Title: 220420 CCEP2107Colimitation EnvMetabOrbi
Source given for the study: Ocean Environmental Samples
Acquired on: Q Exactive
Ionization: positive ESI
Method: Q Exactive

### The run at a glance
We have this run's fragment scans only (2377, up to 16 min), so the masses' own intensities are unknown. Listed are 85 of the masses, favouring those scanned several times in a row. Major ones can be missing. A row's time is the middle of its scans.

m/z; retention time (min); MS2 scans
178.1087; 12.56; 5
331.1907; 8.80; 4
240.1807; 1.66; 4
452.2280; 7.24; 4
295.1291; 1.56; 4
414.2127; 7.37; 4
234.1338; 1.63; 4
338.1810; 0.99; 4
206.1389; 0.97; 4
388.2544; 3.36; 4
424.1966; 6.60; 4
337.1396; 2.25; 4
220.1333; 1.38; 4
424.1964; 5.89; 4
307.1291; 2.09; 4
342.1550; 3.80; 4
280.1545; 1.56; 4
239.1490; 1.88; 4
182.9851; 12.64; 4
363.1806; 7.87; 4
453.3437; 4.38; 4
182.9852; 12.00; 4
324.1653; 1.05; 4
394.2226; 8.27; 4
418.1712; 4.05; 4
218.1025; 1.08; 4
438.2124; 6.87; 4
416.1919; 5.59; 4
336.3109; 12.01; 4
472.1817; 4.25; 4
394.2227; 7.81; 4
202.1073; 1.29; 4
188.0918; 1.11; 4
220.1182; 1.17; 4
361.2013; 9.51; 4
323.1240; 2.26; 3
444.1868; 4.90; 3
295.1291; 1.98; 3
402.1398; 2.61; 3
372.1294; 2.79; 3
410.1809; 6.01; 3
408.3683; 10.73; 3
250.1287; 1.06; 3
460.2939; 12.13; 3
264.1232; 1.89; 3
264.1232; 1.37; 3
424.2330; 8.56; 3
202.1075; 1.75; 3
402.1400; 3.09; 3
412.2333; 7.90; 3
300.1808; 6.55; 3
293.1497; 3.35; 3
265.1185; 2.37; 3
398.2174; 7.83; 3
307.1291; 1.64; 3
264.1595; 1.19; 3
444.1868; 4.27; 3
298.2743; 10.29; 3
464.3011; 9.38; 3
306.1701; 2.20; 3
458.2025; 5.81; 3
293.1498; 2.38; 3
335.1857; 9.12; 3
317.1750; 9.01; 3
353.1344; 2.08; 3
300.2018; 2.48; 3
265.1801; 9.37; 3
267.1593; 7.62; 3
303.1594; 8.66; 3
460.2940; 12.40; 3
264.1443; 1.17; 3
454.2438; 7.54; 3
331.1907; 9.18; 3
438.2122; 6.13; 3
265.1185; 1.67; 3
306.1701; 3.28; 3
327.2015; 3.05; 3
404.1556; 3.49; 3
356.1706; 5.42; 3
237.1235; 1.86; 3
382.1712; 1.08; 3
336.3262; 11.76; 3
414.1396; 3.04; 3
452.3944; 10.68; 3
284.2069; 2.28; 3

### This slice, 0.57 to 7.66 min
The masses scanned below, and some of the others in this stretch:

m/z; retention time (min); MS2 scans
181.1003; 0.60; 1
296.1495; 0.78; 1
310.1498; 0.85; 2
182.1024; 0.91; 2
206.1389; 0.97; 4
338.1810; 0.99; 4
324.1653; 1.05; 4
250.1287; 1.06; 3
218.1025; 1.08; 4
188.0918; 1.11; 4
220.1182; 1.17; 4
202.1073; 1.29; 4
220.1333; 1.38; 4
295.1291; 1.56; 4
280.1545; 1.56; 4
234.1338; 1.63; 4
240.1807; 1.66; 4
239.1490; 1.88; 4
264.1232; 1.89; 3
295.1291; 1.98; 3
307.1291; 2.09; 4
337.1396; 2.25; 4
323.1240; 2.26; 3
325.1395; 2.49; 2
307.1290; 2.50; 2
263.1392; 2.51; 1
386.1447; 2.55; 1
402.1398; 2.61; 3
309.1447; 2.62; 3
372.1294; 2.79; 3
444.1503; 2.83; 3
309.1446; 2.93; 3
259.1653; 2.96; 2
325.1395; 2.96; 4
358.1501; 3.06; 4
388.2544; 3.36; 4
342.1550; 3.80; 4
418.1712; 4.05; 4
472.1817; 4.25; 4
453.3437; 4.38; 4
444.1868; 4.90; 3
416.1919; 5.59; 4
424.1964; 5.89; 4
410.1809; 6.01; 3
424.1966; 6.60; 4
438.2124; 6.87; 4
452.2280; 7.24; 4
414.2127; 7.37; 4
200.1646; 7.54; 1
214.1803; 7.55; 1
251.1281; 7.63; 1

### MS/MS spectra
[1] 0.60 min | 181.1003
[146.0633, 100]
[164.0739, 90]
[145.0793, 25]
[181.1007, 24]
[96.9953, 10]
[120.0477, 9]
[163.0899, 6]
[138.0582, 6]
Composition C6H17N2O2S+; not identified further. (p = 0.92).
Peak assignments: 181.1007 = C6H17N2O2S+ precursor; 164.0739 = C6H14NO2S+ loss of NH3; 163.0899 = C6H15N2OS+ loss of H2O; 146.0633 = C6H12NOS+ loss of H2O + NH3; 145.0793 = C6H13N2S+ loss of 2 H2O; 138.0582 = C4H12NO2S+ loss of C2H5N; 120.0477 = C4H10NOS+ loss of C2H7NO

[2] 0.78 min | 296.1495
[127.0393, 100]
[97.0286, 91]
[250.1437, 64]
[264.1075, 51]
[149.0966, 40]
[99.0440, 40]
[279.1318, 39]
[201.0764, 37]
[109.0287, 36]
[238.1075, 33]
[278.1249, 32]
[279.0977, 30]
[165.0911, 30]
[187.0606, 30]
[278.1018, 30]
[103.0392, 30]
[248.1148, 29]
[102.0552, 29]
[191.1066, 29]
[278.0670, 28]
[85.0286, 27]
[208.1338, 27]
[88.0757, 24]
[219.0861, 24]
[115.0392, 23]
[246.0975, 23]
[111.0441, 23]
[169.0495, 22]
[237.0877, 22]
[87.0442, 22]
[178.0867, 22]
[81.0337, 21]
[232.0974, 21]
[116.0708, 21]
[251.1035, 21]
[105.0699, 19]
Composition C15H22NO5+; not identified further. (p = 0.97).
Peak assignments: 250.1437 = C14H20NO3+ loss of CH2O2; 238.1075 = C12H16NO4+ loss of C3H6O; 232.0974 = C13H14NO3+; 208.1338 = C12H18NO2+ loss of C3H4O3; 201.0764 = C9H13O5+ loss of C6H9N; 191.1066 = C12H15O2+; 187.0606 = C8H11O5+; 178.0867 = C10H12NO2+; 169.0495 = C8H9O4+; 165.0911 = C10H13O2+; 149.0966 = C10H13O+; 127.0393 = C6H7O3+; 116.0708 = C5H10NO2+; 115.0392 = C5H7O3+; 111.0441 = C6H7O2+; 109.0287 = C6H5O2+; 105.0699 = C8H9+; 103.0392 = C4H7O3+; 102.0552 = C4H8NO2+; 99.0440 = C5H7O2+; 97.0286 = C5H5O2+; 88.0757 = C4H10NO+; 87.0442 = C4H7O2+; 85.0286 = C4H5O2+; 81.0337 = C5H5O+

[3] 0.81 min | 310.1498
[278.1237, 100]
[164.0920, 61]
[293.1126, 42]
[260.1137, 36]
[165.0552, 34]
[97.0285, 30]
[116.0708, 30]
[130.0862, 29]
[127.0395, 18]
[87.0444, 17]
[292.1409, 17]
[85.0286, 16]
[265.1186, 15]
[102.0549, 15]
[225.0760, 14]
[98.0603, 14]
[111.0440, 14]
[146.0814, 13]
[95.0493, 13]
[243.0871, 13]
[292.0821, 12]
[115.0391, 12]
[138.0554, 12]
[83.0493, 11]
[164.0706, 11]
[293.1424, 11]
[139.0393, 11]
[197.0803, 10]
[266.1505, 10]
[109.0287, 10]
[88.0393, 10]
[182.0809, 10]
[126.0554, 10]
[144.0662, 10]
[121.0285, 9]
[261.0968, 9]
Composition C12H24NO8+; not identified further. (p = 0.91).
Peak assignments: 278.1237 = C11H20NO7+ loss of CH4O; 261.0968 = C11H17O7+; 260.1137 = C11H18NO6+; 243.0871 = C11H15O6+; 225.0760 = C11H13O5+; 197.0803 = C10H13O4+; 182.0809 = C9H12NO3+; 165.0552 = C9H9O3+; 164.0920 = C6H14NO4+; 164.0706 = C9H10NO2+; 146.0814 = C6H12NO3+; 144.0662 = C6H10NO3+; 139.0393 = C7H7O3+; 138.0554 = C7H8NO2+; 130.0862 = C6H12NO2+; 127.0395 = C6H7O3+; 126.0554 = C6H8NO2+; 121.0285 = C7H5O2+; 116.0708 = C5H10NO2+; 115.0391 = C5H7O3+; 111.0440 = C6H7O2+; 109.0287 = C6H5O2+; 102.0549 = C4H8NO2+; 98.0603 = C5H8NO+; 97.0285 = C5H5O2+; 95.0493 = C6H7O+; 88.0393 = C3H6NO2+; 87.0444 = C4H7O2+; 85.0286 = C4H5O2+; 83.0493 = C5H7O+

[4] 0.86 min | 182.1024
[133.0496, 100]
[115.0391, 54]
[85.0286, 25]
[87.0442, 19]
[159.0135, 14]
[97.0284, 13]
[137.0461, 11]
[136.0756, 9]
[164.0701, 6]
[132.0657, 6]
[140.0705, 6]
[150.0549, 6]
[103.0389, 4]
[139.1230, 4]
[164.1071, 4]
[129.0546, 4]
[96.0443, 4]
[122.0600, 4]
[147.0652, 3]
Likely formula C6H12O5 ([M+NH4]+, ion C6H16NO5+). (p = 0.96).
Peak assignments: 133.0496 = C5H9O4+; 115.0391 = C5H7O3+; 103.0389 = C4H7O3+; 97.0284 = C5H5O2+; 87.0442 = C4H7O2+; 85.0286 = C4H5O2+

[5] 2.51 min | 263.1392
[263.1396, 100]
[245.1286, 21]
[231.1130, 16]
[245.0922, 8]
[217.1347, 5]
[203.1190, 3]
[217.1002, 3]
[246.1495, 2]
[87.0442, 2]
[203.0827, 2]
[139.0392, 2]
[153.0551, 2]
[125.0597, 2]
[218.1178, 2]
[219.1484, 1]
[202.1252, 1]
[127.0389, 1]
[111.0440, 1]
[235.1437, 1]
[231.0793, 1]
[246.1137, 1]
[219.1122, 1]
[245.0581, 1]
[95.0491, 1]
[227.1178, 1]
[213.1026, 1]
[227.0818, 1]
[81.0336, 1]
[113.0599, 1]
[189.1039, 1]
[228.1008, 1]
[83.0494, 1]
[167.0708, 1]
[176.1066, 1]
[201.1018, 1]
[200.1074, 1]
Composition C14H19N2O3+; not identified further. (p = 0.99).
Peak assignments: 263.1396 = C14H19N2O3+ precursor; 246.1137 = C14H16NO3+ loss of NH3; 245.1286 = C14H17N2O2+ loss of H2O; 235.1437 = C13H19N2O2+ loss of CO; 231.1130 = C13H15N2O2+ loss of CH4O; 227.1178 = C14H15N2O+ loss of 2 H2O; 219.1122 = C12H15N2O2+ loss of C2H4O; 218.1178 = C13H16NO2+ loss of CH3NO; 217.1347 = C13H17N2O+ loss of CH2O2; 213.1026 = C13H13N2O+; 203.1190 = C12H15N2O+ loss of C2H4O2; 203.0827 = C11H11N2O2+ loss of C3H8O; 201.1018 = C12H13N2O+ loss of C2H6O2; 200.1074 = C13H14NO+ loss of CH5NO2; 176.1066 = C11H14NO+ loss of C3H5NO2; 167.0708 = C9H11O3+ loss of C5H8N2; 153.0551 = C8H9O3+; 139.0392 = C7H7O3+; 127.0389 = C6H7O3+; 125.0597 = C7H9O2+; 113.0599 = C6H9O2+; 111.0440 = C6H7O2+; 95.0491 = C6H7O+; 87.0442 = C4H7O2+; 83.0494 = C5H7O+; 81.0336 = C5H5O+

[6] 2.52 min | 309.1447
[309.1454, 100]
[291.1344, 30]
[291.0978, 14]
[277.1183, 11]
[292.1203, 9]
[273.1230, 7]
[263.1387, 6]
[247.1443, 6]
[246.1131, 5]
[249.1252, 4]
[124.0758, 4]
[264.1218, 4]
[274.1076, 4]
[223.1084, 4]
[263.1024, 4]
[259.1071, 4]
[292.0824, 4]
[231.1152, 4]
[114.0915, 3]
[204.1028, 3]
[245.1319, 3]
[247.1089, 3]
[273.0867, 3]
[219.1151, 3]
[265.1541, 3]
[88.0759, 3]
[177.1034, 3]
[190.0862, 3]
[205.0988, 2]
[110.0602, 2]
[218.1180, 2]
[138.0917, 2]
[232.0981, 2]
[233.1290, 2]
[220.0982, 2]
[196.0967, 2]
Composition C15H21N2O5+; not identified further. (p = 1.00).
Peak assignments: 309.1454 = C15H21N2O5+ precursor; 291.1344 = C15H19N2O4+ loss of H2O; 277.1183 = C14H17N2O4+ loss of CH4O; 274.1076 = C15H16NO4+ loss of H2O + NH3; 273.1230 = C15H17N2O3+ loss of 2 H2O; 265.1541 = C14H21N2O3+ loss of CO2; 263.1387 = C14H19N2O3+ loss of CH2O2; 263.1024 = C13H15N2O4+ loss of C2H6O; 259.1071 = C14H15N2O3+; 247.1443 = C14H19N2O2+ loss of CH2O3; 247.1089 = C13H15N2O3+ loss of C2H6O2; 246.1131 = C14H16NO3+ loss of CH5NO2; 233.1290 = C13H17N2O2+ loss of C2H4O3; 223.1084 = C11H15N2O3+ loss of C4H6O2; 218.1180 = C13H16NO2+ loss of C2H5NO3; 204.1028 = C12H14NO2+; 196.0967 = C10H14NO3+; 190.0862 = C11H12NO2+; 177.1034 = C10H13N2O+; 138.0917 = C8H12NO+; 124.0758 = C7H10NO+; 114.0915 = C6H12NO+; 110.0602 = C6H8NO+; 88.0759 = C4H10NO+

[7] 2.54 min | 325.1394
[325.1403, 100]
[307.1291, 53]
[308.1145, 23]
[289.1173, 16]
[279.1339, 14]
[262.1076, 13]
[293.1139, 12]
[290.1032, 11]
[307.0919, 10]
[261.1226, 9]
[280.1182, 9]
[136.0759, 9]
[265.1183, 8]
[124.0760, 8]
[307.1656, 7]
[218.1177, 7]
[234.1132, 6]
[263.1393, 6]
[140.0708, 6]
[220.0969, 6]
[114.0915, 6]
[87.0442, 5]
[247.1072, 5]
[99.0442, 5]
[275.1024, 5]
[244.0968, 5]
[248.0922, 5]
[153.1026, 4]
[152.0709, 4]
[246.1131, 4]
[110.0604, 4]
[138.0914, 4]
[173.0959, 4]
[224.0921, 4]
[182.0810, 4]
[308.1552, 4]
Composition C15H21N2O6+; not identified further. (p = 0.99).
Peak assignments: 325.1403 = C15H21N2O6+ precursor; 307.1291 = C15H19N2O5+ loss of H2O; 293.1139 = C14H17N2O5+ loss of CH4O; 290.1032 = C15H16NO5+ loss of H2O + NH3; 280.1182 = C14H18NO5+ loss of CH3NO; 279.1339 = C14H19N2O4+ loss of CH2O2; 275.1024 = C14H15N2O4+; 265.1183 = C13H17N2O4+ loss of C2H4O2; 263.1393 = C14H19N2O3+ loss of CH2O3; 262.1076 = C14H16NO4+ loss of CH5NO2; 248.0922 = C13H14NO4+ loss of C2H7NO2; 247.1072 = C13H15N2O3+ loss of C2H6O3; 246.1131 = C14H16NO3+ loss of CH5NO3; 244.0968 = C14H14NO3+; 234.1132 = C13H16NO3+ loss of C2H5NO3; 224.0921 = C11H14NO4+; 220.0969 = C12H14NO3+; 218.1177 = C13H16NO2+; 182.0810 = C9H12NO3+; 173.0959 = C12H13O+; 153.1026 = C8H13N2O+; 152.0709 = C8H10NO2+; 140.0708 = C7H10NO2+; 138.0914 = C8H12NO+; 136.0759 = C8H10NO+; 124.0760 = C7H10NO+; 114.0915 = C6H12NO+; 110.0604 = C6H8NO+; 99.0442 = C5H7O2+; 87.0442 = C4H7O2+

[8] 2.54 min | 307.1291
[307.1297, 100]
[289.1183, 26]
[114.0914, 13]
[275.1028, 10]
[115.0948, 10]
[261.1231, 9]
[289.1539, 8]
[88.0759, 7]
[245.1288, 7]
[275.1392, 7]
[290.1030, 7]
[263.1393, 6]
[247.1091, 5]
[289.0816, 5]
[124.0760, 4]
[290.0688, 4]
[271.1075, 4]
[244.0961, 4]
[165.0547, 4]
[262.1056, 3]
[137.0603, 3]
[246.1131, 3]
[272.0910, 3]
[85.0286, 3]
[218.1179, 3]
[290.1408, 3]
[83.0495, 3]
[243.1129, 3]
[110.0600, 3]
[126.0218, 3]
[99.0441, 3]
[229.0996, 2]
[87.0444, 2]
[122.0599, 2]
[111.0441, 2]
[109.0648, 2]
Composition C15H19N2O5+; not identified further. (p = 0.99).
Peak assignments: 307.1297 = C15H19N2O5+ precursor; 290.1030 = C15H16NO5+ loss of NH3; 289.1183 = C15H17N2O4+ loss of H2O; 275.1028 = C14H15N2O4+ loss of CH4O; 271.1075 = C15H15N2O3+ loss of 2 H2O; 263.1393 = C14H19N2O3+ loss of CO2; 261.1231 = C14H17N2O3+ loss of CH2O2; 246.1131 = C14H16NO3+ loss of CH3NO2; 245.1288 = C14H17N2O2+ loss of CH2O3; 243.1129 = C14H15N2O2+ loss of CH2O2 + H2O; 218.1179 = C13H16NO2+ loss of C2H3NO3; 165.0547 = C9H9O3+; 137.0603 = C8H9O2+; 124.0760 = C7H10NO+; 122.0599 = C7H8NO+; 114.0914 = C6H12NO+; 111.0441 = C6H7O2+; 110.0600 = C6H8NO+; 109.0648 = C7H9O+; 99.0441 = C5H7O2+; 88.0759 = C4H10NO+; 87.0444 = C4H7O2+; 85.0286 = C4H5O2+; 83.0495 = C5H7O+

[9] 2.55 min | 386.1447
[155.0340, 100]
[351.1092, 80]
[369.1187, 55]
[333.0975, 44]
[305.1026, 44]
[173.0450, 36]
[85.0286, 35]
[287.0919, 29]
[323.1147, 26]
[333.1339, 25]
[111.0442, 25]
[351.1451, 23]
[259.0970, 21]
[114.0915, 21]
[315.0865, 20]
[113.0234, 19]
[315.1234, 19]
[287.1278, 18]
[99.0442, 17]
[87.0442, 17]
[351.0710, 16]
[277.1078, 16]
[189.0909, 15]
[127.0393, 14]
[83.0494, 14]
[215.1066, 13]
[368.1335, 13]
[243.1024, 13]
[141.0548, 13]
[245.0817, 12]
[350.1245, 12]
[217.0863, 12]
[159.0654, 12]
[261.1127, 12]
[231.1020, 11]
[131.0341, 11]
Composition C17H24NO9+; not identified further. (p = 1.00).
Peak assignments: 369.1187 = C17H21O9+ loss of NH3; 368.1335 = C17H22NO8+ loss of H2O; 350.1245 = C17H20NO7+ loss of 2 H2O; 333.0975 = C17H17O7+ loss of 2 H2O + NH3; 315.0865 = C17H15O6+; 305.1026 = C16H17O6+; 287.0919 = C16H15O5+; 277.1078 = C15H17O5+; 261.1127 = C15H17O4+; 259.0970 = C15H15O4+; 245.0817 = C14H13O4+; 243.1024 = C15H15O3+; 231.1020 = C14H15O3+; 217.0863 = C13H13O3+; 215.1066 = C14H15O2+; 189.0909 = C12H13O2+; 173.0450 = C7H9O5+; 159.0654 = C7H11O4+; 155.0340 = C7H7O4+; 141.0548 = C7H9O3+; 131.0341 = C5H7O4+; 127.0393 = C6H7O3+; 113.0234 = C5H5O3+; 111.0442 = C6H7O2+; 99.0442 = C5H7O2+; 87.0442 = C4H7O2+; 85.0286 = C4H5O2+; 83.0494 = C5H7O+

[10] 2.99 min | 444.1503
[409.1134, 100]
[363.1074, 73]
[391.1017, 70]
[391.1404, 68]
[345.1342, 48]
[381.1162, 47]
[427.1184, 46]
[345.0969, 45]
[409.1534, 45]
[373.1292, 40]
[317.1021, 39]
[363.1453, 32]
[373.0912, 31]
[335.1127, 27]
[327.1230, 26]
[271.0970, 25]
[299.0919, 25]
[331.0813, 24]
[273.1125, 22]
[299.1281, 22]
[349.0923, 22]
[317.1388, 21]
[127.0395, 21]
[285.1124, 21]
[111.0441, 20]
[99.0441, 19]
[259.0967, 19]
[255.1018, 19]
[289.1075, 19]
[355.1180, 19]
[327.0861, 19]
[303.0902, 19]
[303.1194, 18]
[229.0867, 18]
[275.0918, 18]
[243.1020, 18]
Likely formula C19H22O11 ([M+NH4]+, ion C19H26NO11+). (p = 0.97).
Peak assignments: 409.1134 = C19H21O10+ loss of H2O + NH3; 391.1017 = C19H19O9+ loss of 2 H2O + NH3; 373.0912 = C19H17O8+; 363.1074 = C18H19O8+; 349.0923 = C17H17O8+; 345.0969 = C18H17O7+; 335.1127 = C17H19O7+; 331.0813 = C17H15O7+; 327.0861 = C18H15O6+; 317.1388 = C18H21O5+; 317.1021 = C17H17O6+; 299.1281 = C18H19O4+; 299.0919 = C17H15O5+; 289.1075 = C16H17O5+; 285.1124 = C17H17O4+; 275.0918 = C15H15O5+; 273.1125 = C16H17O4+; 271.0970 = C16H15O4+; 259.0967 = C15H15O4+; 255.1018 = C16H15O3+; 243.1020 = C15H15O3+; 229.0867 = C14H13O3+; 127.0395 = C6H7O3+; 111.0441 = C6H7O2+; 99.0441 = C5H7O2+

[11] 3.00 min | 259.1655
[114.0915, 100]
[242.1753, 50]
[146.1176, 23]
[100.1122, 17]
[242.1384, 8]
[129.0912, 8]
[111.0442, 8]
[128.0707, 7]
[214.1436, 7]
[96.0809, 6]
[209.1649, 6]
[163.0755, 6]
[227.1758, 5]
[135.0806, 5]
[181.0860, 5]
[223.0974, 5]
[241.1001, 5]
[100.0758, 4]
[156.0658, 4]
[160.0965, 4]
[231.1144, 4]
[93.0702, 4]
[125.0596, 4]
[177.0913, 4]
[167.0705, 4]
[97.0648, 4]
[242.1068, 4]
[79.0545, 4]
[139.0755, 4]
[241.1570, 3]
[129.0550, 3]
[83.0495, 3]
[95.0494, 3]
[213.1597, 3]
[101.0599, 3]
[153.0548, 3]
Likely formula C12H22N2O4 ([M+H]+, ion C12H23N2O4+). (p = 0.97).
Peak assignments: 242.1384 = C12H20NO4+ loss of NH3; 214.1436 = C11H20NO3+ loss of CH3NO; 181.0860 = C10H13O3+; 163.0755 = C10H11O2+; 160.0965 = C7H14NO3+ loss of C5H9NO; 156.0658 = C7H10NO3+; 146.1176 = C7H16NO2+; 135.0806 = C9H11O+; 129.0912 = C7H13O2+; 128.0707 = C6H10NO2+; 125.0596 = C7H9O2+; 114.0915 = C6H12NO+; 111.0442 = C6H7O2+; 100.1122 = C6H14N+; 100.0758 = C5H10NO+; 96.0809 = C6H10N+; 93.0702 = C7H9+

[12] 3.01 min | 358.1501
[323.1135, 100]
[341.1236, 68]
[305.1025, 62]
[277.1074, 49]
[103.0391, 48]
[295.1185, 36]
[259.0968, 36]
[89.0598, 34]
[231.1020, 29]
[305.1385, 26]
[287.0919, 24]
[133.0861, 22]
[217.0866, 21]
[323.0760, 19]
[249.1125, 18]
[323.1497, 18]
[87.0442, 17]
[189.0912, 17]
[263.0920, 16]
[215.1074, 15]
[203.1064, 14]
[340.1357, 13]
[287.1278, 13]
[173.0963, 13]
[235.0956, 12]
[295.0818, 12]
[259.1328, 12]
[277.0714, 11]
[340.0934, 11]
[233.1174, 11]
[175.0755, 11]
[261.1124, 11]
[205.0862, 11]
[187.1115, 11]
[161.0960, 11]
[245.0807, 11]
Composition C16H24NO8+; not identified further. (p = 1.00).
Peak assignments: 341.1236 = C16H21O8+ loss of NH3; 323.1135 = C16H19O7+ loss of H2O + NH3; 305.1025 = C16H17O6+ loss of 2 H2O + NH3; 295.1185 = C15H19O6+ loss of CH5NO2; 295.0818 = C14H15O7+; 287.0919 = C16H15O5+; 277.1074 = C15H17O5+; 277.0714 = C14H13O6+; 263.0920 = C14H15O5+; 261.1124 = C15H17O4+; 259.0968 = C15H15O4+; 249.1125 = C14H17O4+; 245.0807 = C14H13O4+; 233.1174 = C14H17O3+; 231.1020 = C14H15O3+; 217.0866 = C13H13O3+; 215.1074 = C14H15O2+; 205.0862 = C12H13O3+; 203.1064 = C13H15O2+; 189.0912 = C12H13O2+; 187.1115 = C13H15O+; 175.0755 = C11H11O2+; 173.0963 = C12H13O+; 161.0960 = C11H13O+; 133.0861 = C6H13O3+; 103.0391 = C4H7O3+; 89.0598 = C4H9O2+; 87.0442 = C4H7O2+

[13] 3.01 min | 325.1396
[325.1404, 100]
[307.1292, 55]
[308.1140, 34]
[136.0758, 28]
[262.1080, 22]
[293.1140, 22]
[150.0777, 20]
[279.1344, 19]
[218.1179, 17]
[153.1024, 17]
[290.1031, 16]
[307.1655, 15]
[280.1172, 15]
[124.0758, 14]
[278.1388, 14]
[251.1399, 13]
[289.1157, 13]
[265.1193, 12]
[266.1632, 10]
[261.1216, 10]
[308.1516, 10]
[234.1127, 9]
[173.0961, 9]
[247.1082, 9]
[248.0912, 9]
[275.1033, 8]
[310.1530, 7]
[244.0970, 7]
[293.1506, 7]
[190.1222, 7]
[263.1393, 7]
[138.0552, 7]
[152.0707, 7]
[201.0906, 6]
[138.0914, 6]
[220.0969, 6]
Composition C15H21N2O6+; not identified further. (p = 0.99).
Peak assignments: 325.1404 = C15H21N2O6+ precursor; 308.1140 = C15H18NO6+ loss of NH3; 307.1292 = C15H19N2O5+ loss of H2O; 293.1140 = C14H17N2O5+ loss of CH4O; 290.1031 = C15H16NO5+ loss of H2O + NH3; 279.1344 = C14H19N2O4+ loss of CH2O2; 275.1033 = C14H15N2O4+; 265.1193 = C13H17N2O4+ loss of C2H4O2; 263.1393 = C14H19N2O3+ loss of CH2O3; 262.1080 = C14H16NO4+ loss of CH5NO2; 251.1399 = C13H19N2O3+ loss of C2H2O3; 248.0912 = C13H14NO4+ loss of C2H7NO2; 247.1082 = C13H15N2O3+ loss of C2H6O3; 244.0970 = C14H14NO3+; 234.1127 = C13H16NO3+ loss of C2H5NO3; 220.0969 = C12H14NO3+; 218.1179 = C13H16NO2+; 201.0906 = C13H13O2+; 190.1222 = C12H16NO+; 173.0961 = C12H13O+; 153.1024 = C8H13N2O+; 152.0707 = C8H10NO2+; 138.0914 = C8H12NO+; 138.0552 = C7H8NO2+; 136.0758 = C8H10NO+; 124.0758 = C7H10NO+

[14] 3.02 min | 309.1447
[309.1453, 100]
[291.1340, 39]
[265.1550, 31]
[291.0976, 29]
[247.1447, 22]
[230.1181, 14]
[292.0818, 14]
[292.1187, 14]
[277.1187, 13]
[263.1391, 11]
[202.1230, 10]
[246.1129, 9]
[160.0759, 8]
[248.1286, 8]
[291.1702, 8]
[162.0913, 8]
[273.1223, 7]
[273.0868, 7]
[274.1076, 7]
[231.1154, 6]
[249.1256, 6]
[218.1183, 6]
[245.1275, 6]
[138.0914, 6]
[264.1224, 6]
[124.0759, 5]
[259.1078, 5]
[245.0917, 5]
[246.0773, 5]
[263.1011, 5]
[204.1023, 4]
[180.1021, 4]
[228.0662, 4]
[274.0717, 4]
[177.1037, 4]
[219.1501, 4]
Composition C15H21N2O5+; not identified further. (p = 1.00).
Peak assignments: 309.1453 = C15H21N2O5+ precursor; 292.1187 = C15H18NO5+ loss of NH3; 291.1340 = C15H19N2O4+ loss of H2O; 277.1187 = C14H17N2O4+ loss of CH4O; 274.1076 = C15H16NO4+ loss of H2O + NH3; 265.1550 = C14H21N2O3+ loss of CO2; 264.1224 = C14H18NO4+ loss of CH3NO; 263.1391 = C14H19N2O3+ loss of CH2O2; 259.1078 = C14H15N2O3+; 248.1286 = C14H18NO3+ loss of CH3NO2; 247.1447 = C14H19N2O2+ loss of CH2O3; 246.1129 = C14H16NO3+ loss of CH5NO2; 246.0773 = C13H12NO4+; 245.0917 = C13H13N2O3+; 230.1181 = C14H16NO2+ loss of CH5NO3; 228.0662 = C13H10NO3+; 219.1501 = C13H19N2O+ loss of C2H2O4; 218.1183 = C13H16NO2+ loss of C2H5NO3; 204.1023 = C12H14NO2+; 202.1230 = C13H16NO+; 180.1021 = C10H14NO2+; 162.0913 = C10H12NO+; 160.0759 = C10H10NO+; 138.0914 = C8H12NO+; 124.0759 = C7H10NO+

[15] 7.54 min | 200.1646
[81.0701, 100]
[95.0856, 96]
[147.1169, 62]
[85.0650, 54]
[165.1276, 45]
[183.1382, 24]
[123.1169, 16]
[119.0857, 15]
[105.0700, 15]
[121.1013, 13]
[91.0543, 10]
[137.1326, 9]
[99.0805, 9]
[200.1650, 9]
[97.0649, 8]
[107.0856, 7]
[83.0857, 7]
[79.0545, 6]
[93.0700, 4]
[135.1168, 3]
Composition C11H22NO2+; not identified further. (p = 0.96).
Peak assignments: 200.1650 = C11H22NO2+ precursor; 183.1382 = C11H19O2+ loss of NH3; 165.1276 = C11H17O+ loss of H2O + NH3; 147.1169 = C11H15+ loss of 2 H2O + NH3; 137.1326 = C10H17+ loss of CH5NO2; 123.1169 = C9H15+ loss of C2H7NO2; 121.1013 = C9H13+; 119.0857 = C9H11+; 107.0856 = C8H11+; 105.0700 = C8H9+; 99.0805 = C6H11O+; 97.0649 = C6H9O+; 95.0856 = C7H11+; 93.0700 = C7H9+; 91.0543 = C7H7+; 85.0650 = C5H9O+; 83.0857 = C6H11+; 81.0701 = C6H9+; 79.0545 = C6H7+

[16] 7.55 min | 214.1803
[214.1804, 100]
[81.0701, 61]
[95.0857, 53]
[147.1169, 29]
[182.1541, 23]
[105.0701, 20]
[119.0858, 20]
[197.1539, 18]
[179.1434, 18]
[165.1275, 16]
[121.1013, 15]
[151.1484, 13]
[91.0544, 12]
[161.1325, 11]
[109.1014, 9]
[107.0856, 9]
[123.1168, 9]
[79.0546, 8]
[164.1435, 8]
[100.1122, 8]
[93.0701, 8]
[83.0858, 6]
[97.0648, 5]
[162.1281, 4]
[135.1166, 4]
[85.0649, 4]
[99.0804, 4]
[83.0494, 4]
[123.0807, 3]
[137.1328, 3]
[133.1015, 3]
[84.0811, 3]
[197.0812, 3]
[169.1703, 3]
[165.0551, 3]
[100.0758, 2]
Composition C12H24NO2+; not identified further. (p = 1.00).
Peak assignments: 214.1804 = C12H24NO2+ precursor; 197.1539 = C12H21O2+ loss of NH3; 182.1541 = C11H20NO+ loss of CH4O; 179.1434 = C12H19O+ loss of H2O + NH3; 165.1275 = C11H17O+; 164.1435 = C11H18N+; 162.1281 = C11H16N+; 161.1325 = C12H17+ loss of 2 H2O + NH3; 151.1484 = C11H19+ loss of CH5NO2; 147.1169 = C11H15+; 137.1328 = C10H17+ loss of C2H7NO2; 135.1166 = C10H15+; 133.1015 = C10H13+; 123.1168 = C9H15+ loss of C3H9NO2; 121.1013 = C9H13+; 119.0858 = C9H11+; 109.1014 = C8H13+; 107.0856 = C8H11+; 105.0701 = C8H9+; 100.1122 = C6H14N+; 100.0758 = C5H10NO+; 99.0804 = C6H11O+; 97.0648 = C6H9O+; 95.0857 = C7H11+; 93.0701 = C7H9+; 91.0544 = C7H7+; 85.0649 = C5H9O+; 84.0811 = C5H10N+; 83.0858 = C6H11+; 83.0494 = C5H7O+; 81.0701 = C6H9+; 79.0546 = C6H7+

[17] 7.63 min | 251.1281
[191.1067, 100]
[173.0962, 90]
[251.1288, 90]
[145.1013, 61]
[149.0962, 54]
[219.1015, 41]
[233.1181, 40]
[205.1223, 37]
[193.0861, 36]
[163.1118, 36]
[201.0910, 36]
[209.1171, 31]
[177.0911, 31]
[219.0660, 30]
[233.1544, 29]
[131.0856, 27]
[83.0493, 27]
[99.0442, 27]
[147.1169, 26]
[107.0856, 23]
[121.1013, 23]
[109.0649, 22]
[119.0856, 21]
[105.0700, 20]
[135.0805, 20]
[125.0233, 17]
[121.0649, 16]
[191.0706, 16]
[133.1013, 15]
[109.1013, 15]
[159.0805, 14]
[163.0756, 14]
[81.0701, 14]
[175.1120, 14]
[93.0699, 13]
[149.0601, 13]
Composition C14H19O4+; not identified further. (p = 1.00).
Peak assignments: 251.1288 = C14H19O4+ precursor; 233.1181 = C14H17O3+ loss of H2O; 219.1015 = C13H15O3+ loss of CH4O; 209.1171 = C12H17O3+ loss of C2H2O; 205.1223 = C13H17O2+ loss of CH2O2; 201.0910 = C13H13O2+; 193.0861 = C11H13O3+ loss of C3H6O; 191.1067 = C12H15O2+ loss of C2H4O2; 191.0706 = C11H11O3+ loss of C3H8O; 177.0911 = C11H13O2+ loss of C3H6O2; 175.1120 = C12H15O+ loss of C2H4O3; 173.0962 = C12H13O+ loss of C2H6O3; 163.1118 = C11H15O+ loss of C3H4O3; 163.0756 = C10H11O2+ loss of C4H8O2; 159.0805 = C11H11O+ loss of C3H8O3; 149.0962 = C10H13O+; 149.0601 = C9H9O2+; 147.1169 = C11H15+; 145.1013 = C11H13+; 135.0805 = C9H11O+; 133.1013 = C10H13+; 131.0856 = C10H11+; 125.0233 = C6H5O3+; 121.1013 = C9H13+; 121.0649 = C8H9O+; 119.0856 = C9H11+; 109.1013 = C8H13+; 109.0649 = C7H9O+; 107.0856 = C8H11+; 105.0700 = C8H9+; 99.0442 = C5H7O2+; 93.0699 = C7H9+; 83.0493 = C5H7O+; 81.0701 = C6H9+

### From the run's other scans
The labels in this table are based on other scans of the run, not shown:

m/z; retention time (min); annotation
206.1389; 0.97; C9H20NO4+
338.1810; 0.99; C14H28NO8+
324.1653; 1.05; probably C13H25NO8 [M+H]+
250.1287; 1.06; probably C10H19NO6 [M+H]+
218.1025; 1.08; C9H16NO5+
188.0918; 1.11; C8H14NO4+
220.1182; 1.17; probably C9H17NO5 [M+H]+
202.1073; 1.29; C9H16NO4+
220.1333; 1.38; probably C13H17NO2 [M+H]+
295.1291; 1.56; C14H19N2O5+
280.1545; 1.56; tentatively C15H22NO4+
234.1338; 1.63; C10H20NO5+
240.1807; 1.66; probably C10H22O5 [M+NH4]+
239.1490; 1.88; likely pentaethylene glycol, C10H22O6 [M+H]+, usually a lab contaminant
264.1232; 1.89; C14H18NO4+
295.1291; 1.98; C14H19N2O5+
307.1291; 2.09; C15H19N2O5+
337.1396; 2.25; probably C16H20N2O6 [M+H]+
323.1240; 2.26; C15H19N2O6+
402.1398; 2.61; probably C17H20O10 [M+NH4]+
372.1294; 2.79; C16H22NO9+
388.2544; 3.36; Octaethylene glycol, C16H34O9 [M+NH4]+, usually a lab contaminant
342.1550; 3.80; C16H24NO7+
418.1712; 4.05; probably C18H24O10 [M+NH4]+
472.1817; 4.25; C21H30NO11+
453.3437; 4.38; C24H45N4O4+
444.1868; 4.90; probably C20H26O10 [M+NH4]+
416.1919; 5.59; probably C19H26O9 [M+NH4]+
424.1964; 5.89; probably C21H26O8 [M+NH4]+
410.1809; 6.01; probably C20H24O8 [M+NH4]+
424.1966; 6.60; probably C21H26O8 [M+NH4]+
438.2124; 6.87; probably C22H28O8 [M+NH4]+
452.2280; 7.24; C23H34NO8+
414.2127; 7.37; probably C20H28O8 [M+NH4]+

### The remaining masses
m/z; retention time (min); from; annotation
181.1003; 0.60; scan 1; C6H17N2O2S+
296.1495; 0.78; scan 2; C15H22NO5+
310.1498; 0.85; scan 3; C12H24NO8+
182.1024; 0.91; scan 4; probably C6H12O5 [M+NH4]+
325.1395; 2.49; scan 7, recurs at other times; C15H21N2O6+ (perhaps background, or a peak's tail)
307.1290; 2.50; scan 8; C15H19N2O5+
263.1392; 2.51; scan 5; C14H19N2O3+
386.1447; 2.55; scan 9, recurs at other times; C17H24NO9+ (perhaps background, or a peak's tail)
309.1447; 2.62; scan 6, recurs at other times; C15H21N2O5+ (perhaps background, or a peak's tail)
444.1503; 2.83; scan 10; probably C19H22O11 [M+NH4]+
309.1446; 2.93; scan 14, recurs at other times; C15H21N2O5+ (perhaps background, or a peak's tail)
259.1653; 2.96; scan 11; probably C12H22N2O4 [M+H]+
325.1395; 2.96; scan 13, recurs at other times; C15H21N2O6+ (perhaps background, or a peak's tail)
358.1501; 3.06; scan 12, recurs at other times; C16H24NO8+ (perhaps background, or a peak's tail)
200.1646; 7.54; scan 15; C11H22NO2+
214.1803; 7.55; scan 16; C12H24NO2+
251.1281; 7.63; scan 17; C14H19O4+